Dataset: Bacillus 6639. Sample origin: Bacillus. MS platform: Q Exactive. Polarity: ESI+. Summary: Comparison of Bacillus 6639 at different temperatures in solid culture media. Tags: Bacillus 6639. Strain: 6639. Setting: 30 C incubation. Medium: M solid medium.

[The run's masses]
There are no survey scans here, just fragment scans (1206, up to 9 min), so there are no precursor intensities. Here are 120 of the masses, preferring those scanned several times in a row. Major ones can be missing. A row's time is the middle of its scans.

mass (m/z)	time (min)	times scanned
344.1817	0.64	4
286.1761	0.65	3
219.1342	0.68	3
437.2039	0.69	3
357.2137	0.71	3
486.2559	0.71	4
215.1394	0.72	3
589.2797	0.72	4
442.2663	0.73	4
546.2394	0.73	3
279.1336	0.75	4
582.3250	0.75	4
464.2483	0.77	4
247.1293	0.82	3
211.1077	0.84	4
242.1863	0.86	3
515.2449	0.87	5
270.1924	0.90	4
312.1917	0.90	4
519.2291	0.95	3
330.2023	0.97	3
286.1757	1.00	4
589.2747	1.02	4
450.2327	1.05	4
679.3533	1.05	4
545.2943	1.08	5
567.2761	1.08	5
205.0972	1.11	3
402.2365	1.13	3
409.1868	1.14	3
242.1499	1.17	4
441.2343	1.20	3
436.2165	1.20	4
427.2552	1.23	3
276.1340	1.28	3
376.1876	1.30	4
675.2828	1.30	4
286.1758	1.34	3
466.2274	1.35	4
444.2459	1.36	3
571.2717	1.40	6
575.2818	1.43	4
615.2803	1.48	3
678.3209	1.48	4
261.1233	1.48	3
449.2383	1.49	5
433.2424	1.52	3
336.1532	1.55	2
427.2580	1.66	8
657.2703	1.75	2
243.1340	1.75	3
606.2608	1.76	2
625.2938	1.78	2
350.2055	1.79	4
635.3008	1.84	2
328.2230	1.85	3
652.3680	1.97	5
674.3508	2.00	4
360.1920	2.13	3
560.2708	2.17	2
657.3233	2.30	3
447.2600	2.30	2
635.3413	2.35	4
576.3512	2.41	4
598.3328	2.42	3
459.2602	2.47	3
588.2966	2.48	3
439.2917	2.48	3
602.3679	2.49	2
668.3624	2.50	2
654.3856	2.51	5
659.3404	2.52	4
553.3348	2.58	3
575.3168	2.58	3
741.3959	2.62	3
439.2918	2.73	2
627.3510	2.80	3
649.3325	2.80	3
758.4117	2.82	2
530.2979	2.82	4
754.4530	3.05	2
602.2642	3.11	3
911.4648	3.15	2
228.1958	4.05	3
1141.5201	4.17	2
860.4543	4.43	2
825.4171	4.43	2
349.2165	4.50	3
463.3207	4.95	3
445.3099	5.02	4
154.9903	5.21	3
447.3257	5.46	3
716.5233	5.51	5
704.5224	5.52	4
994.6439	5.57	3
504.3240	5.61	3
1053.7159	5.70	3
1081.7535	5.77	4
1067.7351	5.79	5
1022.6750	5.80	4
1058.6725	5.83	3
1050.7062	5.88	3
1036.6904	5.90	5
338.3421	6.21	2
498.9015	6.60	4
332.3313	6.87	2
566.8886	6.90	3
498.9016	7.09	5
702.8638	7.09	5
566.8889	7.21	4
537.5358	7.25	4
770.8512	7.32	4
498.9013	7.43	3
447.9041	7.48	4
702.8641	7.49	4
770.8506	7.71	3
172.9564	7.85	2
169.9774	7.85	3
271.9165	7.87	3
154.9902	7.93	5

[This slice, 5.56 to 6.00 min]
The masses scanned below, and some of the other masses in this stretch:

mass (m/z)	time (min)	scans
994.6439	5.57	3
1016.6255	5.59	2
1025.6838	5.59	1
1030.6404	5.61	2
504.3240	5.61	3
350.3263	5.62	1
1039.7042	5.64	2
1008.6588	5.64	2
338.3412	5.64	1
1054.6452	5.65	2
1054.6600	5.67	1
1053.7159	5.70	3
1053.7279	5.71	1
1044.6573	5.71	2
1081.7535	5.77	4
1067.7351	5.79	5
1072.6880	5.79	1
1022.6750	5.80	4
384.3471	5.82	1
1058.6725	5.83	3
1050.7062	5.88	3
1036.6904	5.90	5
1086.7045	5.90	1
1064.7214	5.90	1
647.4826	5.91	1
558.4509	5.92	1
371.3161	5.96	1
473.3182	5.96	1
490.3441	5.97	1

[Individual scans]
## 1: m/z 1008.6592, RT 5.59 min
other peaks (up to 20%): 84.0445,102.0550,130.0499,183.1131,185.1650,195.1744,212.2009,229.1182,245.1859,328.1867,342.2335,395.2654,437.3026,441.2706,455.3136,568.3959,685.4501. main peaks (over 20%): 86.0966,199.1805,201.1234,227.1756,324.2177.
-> Ion C51H90N7O13+, likely [M+H]+ of C51H89N7O13; structure open. Estimated probability 0.99. Likely class: Peptidomimetics.
Annotated peaks: 342.2335 C26H30+•; 328.1867 C15H26N3O5+; 245.1859 C12H25N2O3+; 229.1182 C10H17N2O4+; 227.1756 C12H23N2O2+; 212.2009 C13H26NO+; 201.1234 C9H17N2O3+; 199.1805 C11H23N2O+; 195.1744 C13H23O+; 185.1650 C10H21N2O+; 183.1131 C9H15N2O2+; 130.0499 C5H8NO3+; 102.0550 C4H8NO2+; 86.0966 C5H12N+; 84.0445 C4H6NO+

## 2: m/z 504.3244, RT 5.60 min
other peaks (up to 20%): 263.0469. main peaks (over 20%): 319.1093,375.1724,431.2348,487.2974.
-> [M+NH4]+ of C29H43O4P; best candidate, uncertain: CC(C)(C)c1cc2c(c(C(C)(C)C)c1)OP(=O)(O)Oc1c(cc(C(C)(C)C)cc1C(C)(C)C)C2. Estimated probability 0.63.
Ranked candidates for C29H43O4P [M+NH4]+: CC(C)(C)c1cc2c(c(C(C)(C)C)c1)OP(=O)(O)Oc1c(cc(C(C)(C)C)cc1C(C)(C)C)C2, p=0.63; not listed, p=0.37
Annotated peaks: 487.2974 C29H44O4P+ loss of NH3; 431.2348 C25H36O4P+ loss of C4H11N; 375.1724 C21H28O4P+; 319.1093 C17H20O4P+; 263.0469 C13H12O4P+

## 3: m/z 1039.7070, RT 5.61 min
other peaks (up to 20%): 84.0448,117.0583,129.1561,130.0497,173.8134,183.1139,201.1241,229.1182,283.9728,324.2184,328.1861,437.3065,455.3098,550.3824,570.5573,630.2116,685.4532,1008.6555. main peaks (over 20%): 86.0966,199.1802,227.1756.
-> Small ions: 130.0497 C5H8NO3+, 86.0966 C5H12N+, 84.0448 C4H6NO+. Possible markers: 86.0966 (leucine or isoleucine immonium).

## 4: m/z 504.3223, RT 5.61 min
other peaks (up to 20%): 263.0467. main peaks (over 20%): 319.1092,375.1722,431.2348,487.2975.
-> [M+NH4]+ of C29H43O4P; best candidate, uncertain: CC(C)(C)c1cc2c(c(C(C)(C)C)c1)OP(=O)(O)Oc1c(cc(C(C)(C)C)cc1C(C)(C)C)C2. Estimated probability 0.63.
Ranked candidates for C29H43O4P [M+NH4]+: CC(C)(C)c1cc2c(c(C(C)(C)C)c1)OP(=O)(O)Oc1c(cc(C(C)(C)C)cc1C(C)(C)C)C2, p=0.63; not listed, p=0.37
Annotated peaks: 487.2975 C29H44O4P+ loss of NH3; 431.2348 C25H36O4P+ loss of C4H11N; 375.1722 C21H28O4P+; 319.1092 C17H20O4P+; 263.0467 C13H12O4P+

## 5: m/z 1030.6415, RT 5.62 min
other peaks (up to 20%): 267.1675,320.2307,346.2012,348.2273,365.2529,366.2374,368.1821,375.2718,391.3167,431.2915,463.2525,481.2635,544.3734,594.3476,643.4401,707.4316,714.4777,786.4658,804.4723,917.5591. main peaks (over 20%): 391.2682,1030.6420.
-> Appears at about the same time as scan 1, and the two masses fit one molecule, C51H89N7O13, as [M+H]+ there and [M+Na]+ here. The ion is then C51H89N7NaO13+.
Ranked candidates for C51H89N7O13 [M+Na]+: Surfactin A, CC(C)CCCCCCCC1CC(=O)NC(CCC(=O)O)C(=O)NC(CC(C)C)C(=O)NC(CC(C)C)C(=O)NC(C(C)C)C(=O)NC(CC(=O)O)C(=O)NC(CC(C)C)C(=O)NC(CC(C)C)C(=O)O1, p=0.19; CCC(C)C1NC(=O)C(CC(C)C)NC(=O)C(CC(=O)O)NC(=O)C(C(C)C)NC(=O)C(CC(C)C)NC(=O)C(CC(C)C)NC(=O)C(CCC(=O)O)NC(=O)CC(CCCCCCCC(C)C)OC1=O, p=0.09; CCC(C)CCCCCCC1CC(=O)NC(CCC(=O)O)C(=O)NC(CC(C)C)C(=O)NC(CC(C)C)C(=O)NC(C(C)C)C(=O)NC(CC(=O)O)C(=O)NC(CC(C)C)C(=O)NC(CC(C)C)C(=O)O1, p=0.09; CCC(C)CCCCCCC1CC(=O)NC(CCC(=O)O)C(=O)NC(CC(C)C)C(=O)NC(CC(C)C)C(=O)NC(C(C)C)C(=O)NC(CC(=O)O)C(=O)NC(CC(C)C)C(=O)NC(C(C)CC)C(=O)O1, p=0.07; Gageostatin C, CCC(C)CC(C)CCCC=CC(=O)NC(CCC(=O)O)C(=O)NC(CC(C)C)C(=O)NC(CC(C)C)C(=O)NC(C(=O)NC(CC(=O)O)C(=O)NC(CC(C)C)C(=O)NC(CC(C)C)C(=O)O)C(C)C, p=0.04; not listed, p=0.52

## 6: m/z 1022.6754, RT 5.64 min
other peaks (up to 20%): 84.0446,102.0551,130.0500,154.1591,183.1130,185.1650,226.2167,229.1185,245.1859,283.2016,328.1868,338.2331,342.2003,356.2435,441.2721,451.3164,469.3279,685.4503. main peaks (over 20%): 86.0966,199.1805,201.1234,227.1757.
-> Ion C52H92N7O13+, likely [M+H]+ of C52H91N7O13; structure open. Estimated probability 1.00. Likely class: Peptidomimetics.
Annotated peaks: 451.3164 C25H43N2O5+; 441.2721 C21H37N4O6+; 328.1868 C15H26N3O5+; 283.2016 C15H27N2O3+; 245.1859 C12H25N2O3+; 229.1185 C10H17N2O4+; 227.1757 C12H23N2O2+; 226.2167 C14H28NO+; 201.1234 C9H17N2O3+; 199.1805 C11H23N2O+; 185.1650 C10H21N2O+; 183.1130 C9H15N2O2+; 154.1591 C10H20N+; 130.0500 C5H8NO3+; 102.0551 C4H8NO2+; 86.0966 C5H12N+; 84.0446 C4H6NO+

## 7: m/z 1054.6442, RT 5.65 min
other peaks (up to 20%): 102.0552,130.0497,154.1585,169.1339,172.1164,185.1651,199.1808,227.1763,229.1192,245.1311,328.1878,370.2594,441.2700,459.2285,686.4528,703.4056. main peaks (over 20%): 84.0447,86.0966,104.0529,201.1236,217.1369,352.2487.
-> Small ions: 169.1339 C9H17N2O+, 154.1585 C10H20N+, 130.0497 C5H8NO3+, 102.0552 C4H8NO2+, 86.0966 C5H12N+, 84.0447 C4H6NO+. Possible markers: 86.0966 (leucine or isoleucine immonium), 84.0447 (glutamate or glutamine fragment).

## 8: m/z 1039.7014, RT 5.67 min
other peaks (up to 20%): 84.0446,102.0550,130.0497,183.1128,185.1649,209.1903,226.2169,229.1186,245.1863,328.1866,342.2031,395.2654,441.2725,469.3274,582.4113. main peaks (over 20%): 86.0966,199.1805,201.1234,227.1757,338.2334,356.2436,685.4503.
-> Surfactin B, CC(C)CCCCCCCCC1CC(=O)NC(CCC(=O)O)C(=O)NC(CC(C)C)C(=O)NC(CC(C)C)C(=O)NC(C(C)C)C(=O)NC(CC(=O)O)C(=O)NC(CC(C)C)C(=O)NC(CC(C)C)C(=O)O1 or a close isomer (C52H91N7O13, [M+NH4]+). Estimated probability 0.98. Likely class: Peptidomimetics.
Ranked candidates for C52H91N7O13 [M+NH4]+: Surfactin B, CC(C)CCCCCCCCC1CC(=O)NC(CCC(=O)O)C(=O)NC(CC(C)C)C(=O)NC(CC(C)C)C(=O)NC(C(C)C)C(=O)NC(CC(=O)O)C(=O)NC(CC(C)C)C(=O)NC(CC(C)C)C(=O)O1, p=0.17; Surfactin, CCCCCCCCCCCC1CC(=O)NC(CCC(=O)O)C(=O)NC(CC(C)C)C(=O)NC(CC(C)C)C(=O)NC(C(C)C)C(=O)NC(CC(=O)O)C(=O)NC(CC(C)C)C(=O)NC(CC(C)C)C(=O)O1, p=0.09; CCC(C)C1NC(=O)C(CC(C)C)NC(=O)C(CC(=O)O)NC(=O)C(C(C)C)NC(=O)C(CC(C)C)NC(=O)C(CC(C)C)NC(=O)C(CCC(=O)O)NC(=O)CC(CCCCCCCCC(C)C)OC1=O, p=0.06; CCC(C)CCCCCCCC1CC(=O)NC(CCC(=O)O)C(=O)NC(CC(C)C)C(=O)NC(CC(C)C)C(=O)NC(C(C)C)C(=O)NC(CC(=O)O)C(=O)NC(CC(C)C)C(=O)NC(CC(C)C)C(=O)O1, p=0.04; not listed, p=0.64
Annotated peaks: 328.1866 C15H26N3O5+; 245.1863 C12H25N2O3+; 229.1186 C10H17N2O4+; 227.1757 C12H23N2O2+; 226.2169 C14H28NO+; 209.1903 C14H25O+; 201.1234 C9H17N2O3+; 199.1805 C11H23N2O+; 185.1649 C10H21N2O+; 183.1128 C9H15N2O2+; 130.0497 C5H8NO3+; 102.0550 C4H8NO2+; 86.0966 C5H12N+; 84.0446 C4H6NO+

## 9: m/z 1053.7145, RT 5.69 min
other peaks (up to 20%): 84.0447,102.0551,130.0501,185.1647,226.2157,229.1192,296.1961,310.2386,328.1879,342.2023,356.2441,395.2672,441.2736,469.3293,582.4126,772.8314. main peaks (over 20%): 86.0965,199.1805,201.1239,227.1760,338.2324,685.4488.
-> [M+NH4]+ of C53H93N7O13; a weak lead is CCCCCCCCCCCCCC1CC(=O)NC(CCC(=O)O)C(=O)NC(C(C)C)C(=O)NC(CC(C)C)C(=O)NC(C(C)C)C(=O)NC(CC(=O)O)C(=O)NC(CC(C)C)C(=O)NC(CC(C)C)C(=O)O1 or something close to it. Estimated probability 0.53. Likely class: Peptidomimetics.
Annotated peaks: 395.2672 C21H31N8+; 342.2023 C16H28N3O5+; 338.2324 C19H32NO4+; 310.2386 C18H32NO3+; 296.1961 C15H26N3O3+; 227.1760 C12H23N2O2+; 201.1239 C9H17N2O3+; 199.1805 C11H23N2O+; 185.1647 C10H21N2O+; 130.0501 C5H8NO3+; 102.0551 C4H8NO2+; 86.0965 C5H12N+; 84.0447 C4H6NO+

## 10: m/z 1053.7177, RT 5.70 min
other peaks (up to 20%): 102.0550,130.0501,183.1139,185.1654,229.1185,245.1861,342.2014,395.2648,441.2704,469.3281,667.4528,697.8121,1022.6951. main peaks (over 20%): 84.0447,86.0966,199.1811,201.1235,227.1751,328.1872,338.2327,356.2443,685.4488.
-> [M+NH4]+ of C53H93N7O13; a weak lead is CCCCCCCCCCCCCC1CC(=O)NC(CCC(=O)O)C(=O)NC(C(C)C)C(=O)NC(CC(C)C)C(=O)NC(C(C)C)C(=O)NC(CC(=O)O)C(=O)NC(CC(C)C)C(=O)NC(CC(C)C)C(=O)O1 or something close to it. Estimated probability 0.52. Likely class: Peptidomimetics.
Annotated peaks: 338.2327 C19H32NO4+; 245.1861 C12H25N2O3+; 229.1185 C10H17N2O4+; 227.1751 C12H23N2O2+; 201.1235 C9H17N2O3+; 199.1811 C11H23N2O+; 185.1654 C10H21N2O+; 183.1139 C9H15N2O2+; 130.0501 C5H8NO3+; 102.0550 C4H8NO2+; 86.0966 C5H12N+; 84.0447 C4H6NO+

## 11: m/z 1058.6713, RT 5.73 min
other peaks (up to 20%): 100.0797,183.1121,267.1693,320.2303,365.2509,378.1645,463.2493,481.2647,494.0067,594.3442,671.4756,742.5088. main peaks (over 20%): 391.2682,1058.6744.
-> Ion C53H93N7NaO13+, likely [M+Na]+ of C53H93N7O13; structure open. Estimated probability 0.90. Likely class: Peptidomimetics.
Annotated peaks: 1058.6744 precursor; 365.2509 C14H33N6O5+; 267.1693 C12H21N5O2+•; 183.1121 C9H15N2O2+

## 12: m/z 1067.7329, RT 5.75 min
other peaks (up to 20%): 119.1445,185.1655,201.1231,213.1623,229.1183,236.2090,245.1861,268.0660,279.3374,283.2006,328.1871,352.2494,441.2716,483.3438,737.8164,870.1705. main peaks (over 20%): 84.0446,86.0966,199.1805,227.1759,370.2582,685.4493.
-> Ion C54H99N8O13+, likely [M+NH4]+ of C54H95N7O13; structure open. Estimated probability 0.94. Likely class: Peptidomimetics.
Ranked candidates for C54H95N7O13 [M+NH4]+: Surfactin D, CC(C)CCCCCCCCCCC1CC(=O)NC(CCC(=O)O)C(=O)NC(CC(C)C)C(=O)NC(CC(C)C)C(=O)NC(C(C)C)C(=O)NC(CC(=O)O)C(=O)NC(CC(C)C)C(=O)NC(CC(C)C)C(=O)O1, p=0.10; not listed, p=0.90
Annotated peaks: 370.2582 C20H36NO5+; 268.0660 C8H14NO9+; 245.1861 C12H25N2O3+; 236.2090 C9H26N5O2+; 229.1183 C10H17N2O4+; 227.1759 C12H23N2O2+; 201.1231 C9H17N2O3+; 199.1805 C11H23N2O+; 185.1655 C10H21N2O+; 86.0966 C5H12N+; 84.0446 C4H6NO+

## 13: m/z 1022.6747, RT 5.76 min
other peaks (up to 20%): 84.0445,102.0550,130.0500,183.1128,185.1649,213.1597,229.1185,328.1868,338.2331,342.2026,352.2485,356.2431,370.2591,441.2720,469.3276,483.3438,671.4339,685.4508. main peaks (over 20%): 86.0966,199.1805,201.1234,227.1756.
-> Ion C52H92N7O13+, likely [M+H]+ of C52H91N7O13; structure open. Estimated probability 0.98. Likely class: Peptidomimetics.
Ranked candidates for C52H91N7O13 [M+H]+: CC(C)CCCCCCCCCC1CC(=O)NC(CCC(=O)O)C(=O)NC(CC(C)C)C(=O)NC(CC(C)C)C(=O)NC(C(C)C)C(=O)NC(CC(=O)O)C(=O)NC(CC(C)C)C(=O)NC(C(C)C)C(=O)O1, p=0.44; CCC(C)CCCCCCCCC1CC(=O)NC(CCC(=O)O)C(=O)NC(CC(C)C)C(=O)NC(CC(C)C)C(=O)NC(C(C)C)C(=O)NC(CC(=O)O)C(=O)NC(CC(C)C)C(=O)NC(C(C)C)C(=O)O1, p=0.12; CCCCCCCCCCCCCC1OC(=O)C(CC(C)C)NC(=O)C(CC(C)C)NC(=O)C(CC(=O)O)NC(=O)C(C(C)C)NC(=O)C(CC(C)C)NC(=O)C(C(C)C)NC(=O)C(CCC(=O)O)NC1=O, p=0.04; not listed, p=0.40
Annotated peaks: 441.2720 C21H37N4O6+; 356.2431 C19H34NO5+; 328.1868 C15H26N3O5+; 229.1185 C10H17N2O4+; 227.1756 C12H23N2O2+; 213.1597 C11H21N2O2+; 201.1234 C9H17N2O3+; 199.1805 C11H23N2O+; 185.1649 C10H21N2O+; 183.1128 C9H15N2O2+; 130.0500 C5H8NO3+; 102.0550 C4H8NO2+; 86.0966 C5H12N+; 84.0445 C4H6NO+

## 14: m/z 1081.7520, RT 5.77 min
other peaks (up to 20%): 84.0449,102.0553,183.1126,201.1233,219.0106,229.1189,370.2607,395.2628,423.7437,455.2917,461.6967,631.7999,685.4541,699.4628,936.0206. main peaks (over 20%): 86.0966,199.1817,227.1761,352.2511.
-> Tentative composition C55H101N8O13+. This ion alone may not settle the call. Estimated probability 0.86.
Annotated peaks: 370.2607 C21H32N5O+; 227.1761 C12H23N2O2+; 201.1233 C9H17N2O3+; 183.1126 C9H15N2O2+; 102.0553 C4H8NO2+; 86.0966 C5H12N+; 84.0449 C4H6NO+

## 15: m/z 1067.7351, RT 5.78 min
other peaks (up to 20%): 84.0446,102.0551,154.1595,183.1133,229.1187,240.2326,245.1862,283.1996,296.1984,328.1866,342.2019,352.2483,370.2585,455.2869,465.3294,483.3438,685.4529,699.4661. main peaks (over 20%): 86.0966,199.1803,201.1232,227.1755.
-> Ion C54H99N8O13+, likely [M+NH4]+ of C54H95N7O13; structure open. Estimated probability 0.96. Likely class: Peptidomimetics.
Ranked candidates for C54H95N7O13 [M+NH4]+: Surfactin D, CC(C)CCCCCCCCCCC1CC(=O)NC(CCC(=O)O)C(=O)NC(CC(C)C)C(=O)NC(CC(C)C)C(=O)NC(C(C)C)C(=O)NC(CC(=O)O)C(=O)NC(CC(C)C)C(=O)NC(CC(C)C)C(=O)O1, p=0.10; not listed, p=0.90
Annotated peaks: 370.2585 C20H36NO5+; 352.2483 C20H34NO4+; 342.2019 C16H28N3O5+; 328.1866 C15H26N3O5+; 245.1862 C12H25N2O3+; 240.2326 C15H30NO+; 229.1187 C10H17N2O4+; 227.1755 C12H23N2O2+; 201.1232 C9H17N2O3+; 199.1803 C11H23N2O+; 183.1133 C9H15N2O2+; 102.0551 C4H8NO2+; 86.0966 C5H12N+; 84.0446 C4H6NO+

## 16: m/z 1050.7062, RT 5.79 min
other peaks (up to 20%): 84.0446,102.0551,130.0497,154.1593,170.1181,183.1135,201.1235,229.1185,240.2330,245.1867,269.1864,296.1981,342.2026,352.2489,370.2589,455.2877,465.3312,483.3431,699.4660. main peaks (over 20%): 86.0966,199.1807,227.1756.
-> Ion C54H96N7O13+, likely [M+H]+ of C54H95N7O13; structure open. Estimated probability 0.98. Likely class: Peptidomimetics.
Ranked candidates for C54H95N7O13 [M+H]+: CC(C)CCCCCCCCCC1CC(=O)NC(CCC(=O)O)C(=O)NC(CC(C)C)C(=O)NC(CC(C)C)C(=O)NC(CC(C)C)C(=O)NC(CC(=O)O)C(=O)NC(CC(C)C)C(=O)NC(CC(C)C)C(=O)O1 (in silico), p=0.19; [Ile4,7]Surfactin, CCCCCCCCCCCCC1CC(=O)NC(CCC(=O)O)C(=O)NC(CC(C)C)C(=O)NC(CC(C)C)C(=O)NC(C(C)CC)C(=O)NC(CC(=O)O)C(=O)NC(CC(C)C)C(=O)NC(C(C)CC)C(=O)O1, p=0.03; not listed, p=0.78
Annotated peaks: 455.2877 C22H39N4O6+; 269.1864 C14H25N2O3+; 245.1867 C12H25N2O3+; 240.2330 C15H30NO+; 229.1185 C10H17N2O4+; 227.1756 C12H23N2O2+; 201.1235 C9H17N2O3+; 199.1807 C11H23N2O+; 183.1135 C9H15N2O2+; 170.1181 C9H16NO2+; 154.1593 C10H20N+; 130.0497 C5H8NO3+; 102.0551 C4H8NO2+; 86.0966 C5H12N+; 84.0446 C4H6NO+

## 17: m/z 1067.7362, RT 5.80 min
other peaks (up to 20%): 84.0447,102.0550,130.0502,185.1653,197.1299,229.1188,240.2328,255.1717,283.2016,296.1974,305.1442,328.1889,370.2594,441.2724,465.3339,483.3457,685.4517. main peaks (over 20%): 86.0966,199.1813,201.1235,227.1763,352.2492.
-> Ion C54H99N8O13+, likely [M+NH4]+ of C54H95N7O13; structure open. Estimated probability 0.96. Likely class: Peptidomimetics.
Ranked candidates for C54H95N7O13 [M+NH4]+: Surfactin D, CC(C)CCCCCCCCCCC1CC(=O)NC(CCC(=O)O)C(=O)NC(CC(C)C)C(=O)NC(CC(C)C)C(=O)NC(C(C)C)C(=O)NC(CC(=O)O)C(=O)NC(CC(C)C)C(=O)NC(CC(C)C)C(=O)O1, p=0.10; not listed, p=0.90
Annotated peaks: 328.1889 C16H22N7O+; 296.1974 C15H26N3O3+; 240.2328 C15H30NO+; 229.1188 C10H17N2O4+; 227.1763 C12H23N2O2+; 201.1235 C9H17N2O3+; 199.1813 C11H23N2O+; 185.1653 C10H21N2O+; 130.0502 C5H8NO3+; 102.0550 C4H8NO2+; 86.0966 C5H12N+; 84.0447 C4H6NO+

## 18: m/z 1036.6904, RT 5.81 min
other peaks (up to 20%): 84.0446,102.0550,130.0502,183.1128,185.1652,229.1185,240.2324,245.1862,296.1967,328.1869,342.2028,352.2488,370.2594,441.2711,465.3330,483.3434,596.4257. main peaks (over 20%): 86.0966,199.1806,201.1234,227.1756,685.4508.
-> Elutes with scan 11, and the two masses fit one molecule, C53H93N7O13, as [M+Na]+ there and [M+H]+ here. The ion is then C53H94N7O13+.
Annotated peaks: 328.1869 C15H26N3O5+; 296.1967 C15H26N3O3+; 245.1862 C12H25N2O3+; 240.2324 C15H30NO+; 229.1185 C10H17N2O4+; 227.1756 C12H23N2O2+; 201.1234 C9H17N2O3+; 199.1806 C11H23N2O+; 185.1652 C10H21N2O+; 183.1128 C9H15N2O2+; 130.0502 C5H8NO3+; 102.0550 C4H8NO2+; 86.0966 C5H12N+; 84.0446 C4H6NO+

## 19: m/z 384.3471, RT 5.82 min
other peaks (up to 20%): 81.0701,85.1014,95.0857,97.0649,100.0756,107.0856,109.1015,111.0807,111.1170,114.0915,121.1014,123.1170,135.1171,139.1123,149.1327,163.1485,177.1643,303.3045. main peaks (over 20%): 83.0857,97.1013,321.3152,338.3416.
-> Ion C23H46NO3+, likely [M+H]+ of C23H45NO3; structure open. Estimated probability 0.98.
Ranked candidates for C23H45NO3 [M+H]+: 23-amino-23-oxotricosanoic acid, NC(=O)CCCCCCCCCCCCCCCCCCCCCC(=O)O, p=0.14; not listed, p=0.86
Annotated peaks: 338.3416 C22H44NO+ loss of CH2O2; 321.3152 C22H41O+ loss of CH5NO2; 303.3045 C22H39+; 163.1485 C12H19+; 149.1327 C11H17+; 135.1171 C10H15+; 123.1170 C9H15+; 121.1014 C9H13+; 114.0915 C6H12NO+; 111.1170 C8H15+; 109.1015 C8H13+; 107.0856 C8H11+; 97.1013 C7H13+; 97.0649 C6H9O+; 95.0857 C7H11+; 85.1014 C6H13+; 83.0857 C6H11+; 81.0701 C6H9+

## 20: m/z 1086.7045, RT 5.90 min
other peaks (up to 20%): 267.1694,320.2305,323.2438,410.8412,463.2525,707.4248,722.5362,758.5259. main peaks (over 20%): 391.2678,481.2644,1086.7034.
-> Ion C55H97N7NaO13+, likely [M+Na]+ of C55H97N7O13; structure open. Estimated probability 0.94. Likely class: Peptidomimetics.
Annotated peaks: 1086.7034 precursor; 267.1694 C12H21N5O2+•

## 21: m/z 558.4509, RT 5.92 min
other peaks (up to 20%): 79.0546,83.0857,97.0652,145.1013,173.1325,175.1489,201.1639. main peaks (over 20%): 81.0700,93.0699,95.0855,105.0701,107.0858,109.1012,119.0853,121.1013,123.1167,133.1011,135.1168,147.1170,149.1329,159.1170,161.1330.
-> Composition C35H60NO4+; not identified further. Estimated probability 0.96.
Annotated peaks: 201.1639 C15H21+; 175.1489 C13H19+; 173.1325 C13H17+; 161.1330 C12H17+; 159.1170 C12H15+; 149.1329 C11H17+; 147.1170 C11H15+; 145.1013 C11H13+; 135.1168 C10H15+; 133.1011 C10H13+; 123.1167 C9H15+; 121.1013 C9H13+; 119.0853 C9H11+; 109.1012 C8H13+; 107.0858 C8H11+; 105.0701 C8H9+; 97.0652 C6H9O+; 95.0855 C7H11+; 93.0699 C7H9+; 83.0857 C6H11+; 81.0700 C6H9+; 79.0546 C6H7+

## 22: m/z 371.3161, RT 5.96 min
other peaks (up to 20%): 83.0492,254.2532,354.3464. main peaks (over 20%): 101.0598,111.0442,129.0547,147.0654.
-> Level 3: C22H42O4 | [M+H]+ | Di(2-ethylhexyl) adipate or isomer | CCCCC(CC)COC(=O)CCCCC(=O)OCC(CC)CCCC. (Fatty Acyls).
Annotated peaks: 147.0654 C6H11O4+; 129.0547 C6H9O3+; 111.0442 C6H7O2+; 101.0598 C5H9O2+; 83.0492 C5H7O+

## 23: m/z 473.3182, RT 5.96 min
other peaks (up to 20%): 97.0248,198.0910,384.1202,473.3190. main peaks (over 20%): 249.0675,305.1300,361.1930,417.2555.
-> Ion C29H46O3P+, likely [M+H]+ of C29H45O3P; structure open. Estimated probability 0.92. Likely class: Benzene and substituted derivatives.
Ranked candidates for C29H45O3P [M+H]+: CC(C)(C)c1ccc(OP(C)(=O)Oc2ccc(C(C)(C)C)cc2C(C)(C)C)c(C(C)(C)C)c1, p=0.25; bis(2,4-ditert-butylphenyl) methyl phosphite, COP(Oc1ccc(C(C)(C)C)cc1C(C)(C)C)Oc1ccc(C(C)(C)C)cc1C(C)(C)C, p=0.14; Cc1cc(C(C)(C)C)c(OP(O)Oc2ccc(C(C)(C)C)cc2C(C)(C)C)c(C(C)(C)C)c1, p=0.11; not listed, p=0.50
Annotated peaks: 473.3190 precursor; 417.2555 C25H38O3P+ loss of C4H8; 361.1930 C21H30O3P+; 305.1300 C17H22O3P+; 249.0675 C13H14O3P+

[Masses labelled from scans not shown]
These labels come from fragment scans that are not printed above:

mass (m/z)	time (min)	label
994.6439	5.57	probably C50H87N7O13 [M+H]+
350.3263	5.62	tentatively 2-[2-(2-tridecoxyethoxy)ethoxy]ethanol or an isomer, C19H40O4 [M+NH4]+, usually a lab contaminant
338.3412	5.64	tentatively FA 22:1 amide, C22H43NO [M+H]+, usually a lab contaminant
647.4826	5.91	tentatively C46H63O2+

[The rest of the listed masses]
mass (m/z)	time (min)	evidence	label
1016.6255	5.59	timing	probably [M+Na]+ of the molecule that gives 994.6439 (C50H87N7O13)
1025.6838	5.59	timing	probably [M+NH4]+ of the molecule that gives 1008.6588 (C51H89N7O13)
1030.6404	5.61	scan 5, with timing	probably [M+Na]+ of the molecule that gives 1008.6588 (C51H89N7O13)
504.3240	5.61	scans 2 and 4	tentatively CC(C)(C)c1cc2c(c(C(C)(C)C)c1)OP(=O)(O)Oc1c(cc(C(C)(C)C)cc1C(C)(C)C)C2, C29H43O4P [M+NH4]+, usually a lab contaminant
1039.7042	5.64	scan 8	Surfactin B or an isomer, C52H91N7O13 [M+NH4]+
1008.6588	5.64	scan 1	probably C51H89N7O13 [M+H]+
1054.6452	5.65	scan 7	unassigned
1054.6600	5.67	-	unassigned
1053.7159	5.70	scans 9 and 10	tentatively CCCCCCCCCCCCCC1CC(=O)NC(CCC(=O)O)C(=O)NC(C(C)C)C(=O)NC(CC(C)C)C(=O)NC(C(C)C)C(=O)NC(CC(=O)O)C(=O)NC(CC(C)C)C(=O)NC(CC(C)C)C(=O)O1 or an isomer, C53H93N7O13 [M+NH4]+
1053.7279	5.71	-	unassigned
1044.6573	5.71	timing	probably [M+Na]+ of the molecule that gives 1039.7042 (Surfactin B or an isomer)
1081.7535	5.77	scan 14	tentatively C55H101N8O13+
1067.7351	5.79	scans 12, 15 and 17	probably C54H95N7O13 [M+NH4]+
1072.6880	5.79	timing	probably [M+Na]+ of the molecule that gives 1067.7351 (C54H95N7O13)
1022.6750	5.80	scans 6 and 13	probably C52H91N7O13 [M+H]+
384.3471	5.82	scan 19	probably C23H45NO3 [M+H]+
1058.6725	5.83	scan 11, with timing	probably [M+Na]+ of the molecule that gives 1036.6904 (C53H93N7O13)
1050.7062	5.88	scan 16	probably C54H95N7O13 [M+H]+
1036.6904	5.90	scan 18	probably C53H93N7O13 [M+H]+
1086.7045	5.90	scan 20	probably C55H97N7O13 [M+Na]+
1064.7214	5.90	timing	probably [M+H]+ of the molecule that gives 1086.7045 (C55H97N7O13)
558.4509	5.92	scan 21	C35H60NO4+
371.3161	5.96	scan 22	tentatively Di(2-ethylhexyl) adipate or an isomer, C22H42O4 [M+H]+, usually a lab contaminant
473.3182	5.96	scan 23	probably C29H45O3P [M+H]+
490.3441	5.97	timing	probably [M+NH4]+ of the molecule that gives 473.3182 (C29H45O3P)

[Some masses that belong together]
- At 5.57 min, 2 masses probably come from one molecule, C50H87N7O13: 994.6439 [M+H]+ and 1016.6255 [M+Na]+.
- At 5.64 min, 2 masses probably come from one molecule, Surfactin B or an isomer (C52H91N7O13): 1039.7042 [M+NH4]+ and 1044.6573 [M+Na]+.
- At 5.64 min, 3 masses probably come from one molecule, C51H89N7O13: 1008.6588 [M+H]+, 1030.6404 [M+Na]+ and 1025.6838 [M+NH4]+.
- At 5.79 min, 2 masses probably come from one molecule, C54H95N7O13: 1067.7351 [M+NH4]+ and 1072.6880 [M+Na]+.
- At 5.90 min, 2 masses probably come from one molecule, C53H93N7O13: 1036.6904 [M+H]+ and 1058.6725 [M+Na]+.
- At 5.90 min, 2 masses probably come from one molecule, C55H97N7O13: 1086.7045 [M+Na]+ and 1064.7214 [M+H]+.
- At 5.96 min, 2 masses probably come from one molecule, C29H45O3P: 473.3182 [M+H]+ and 490.3441 [M+NH4]+.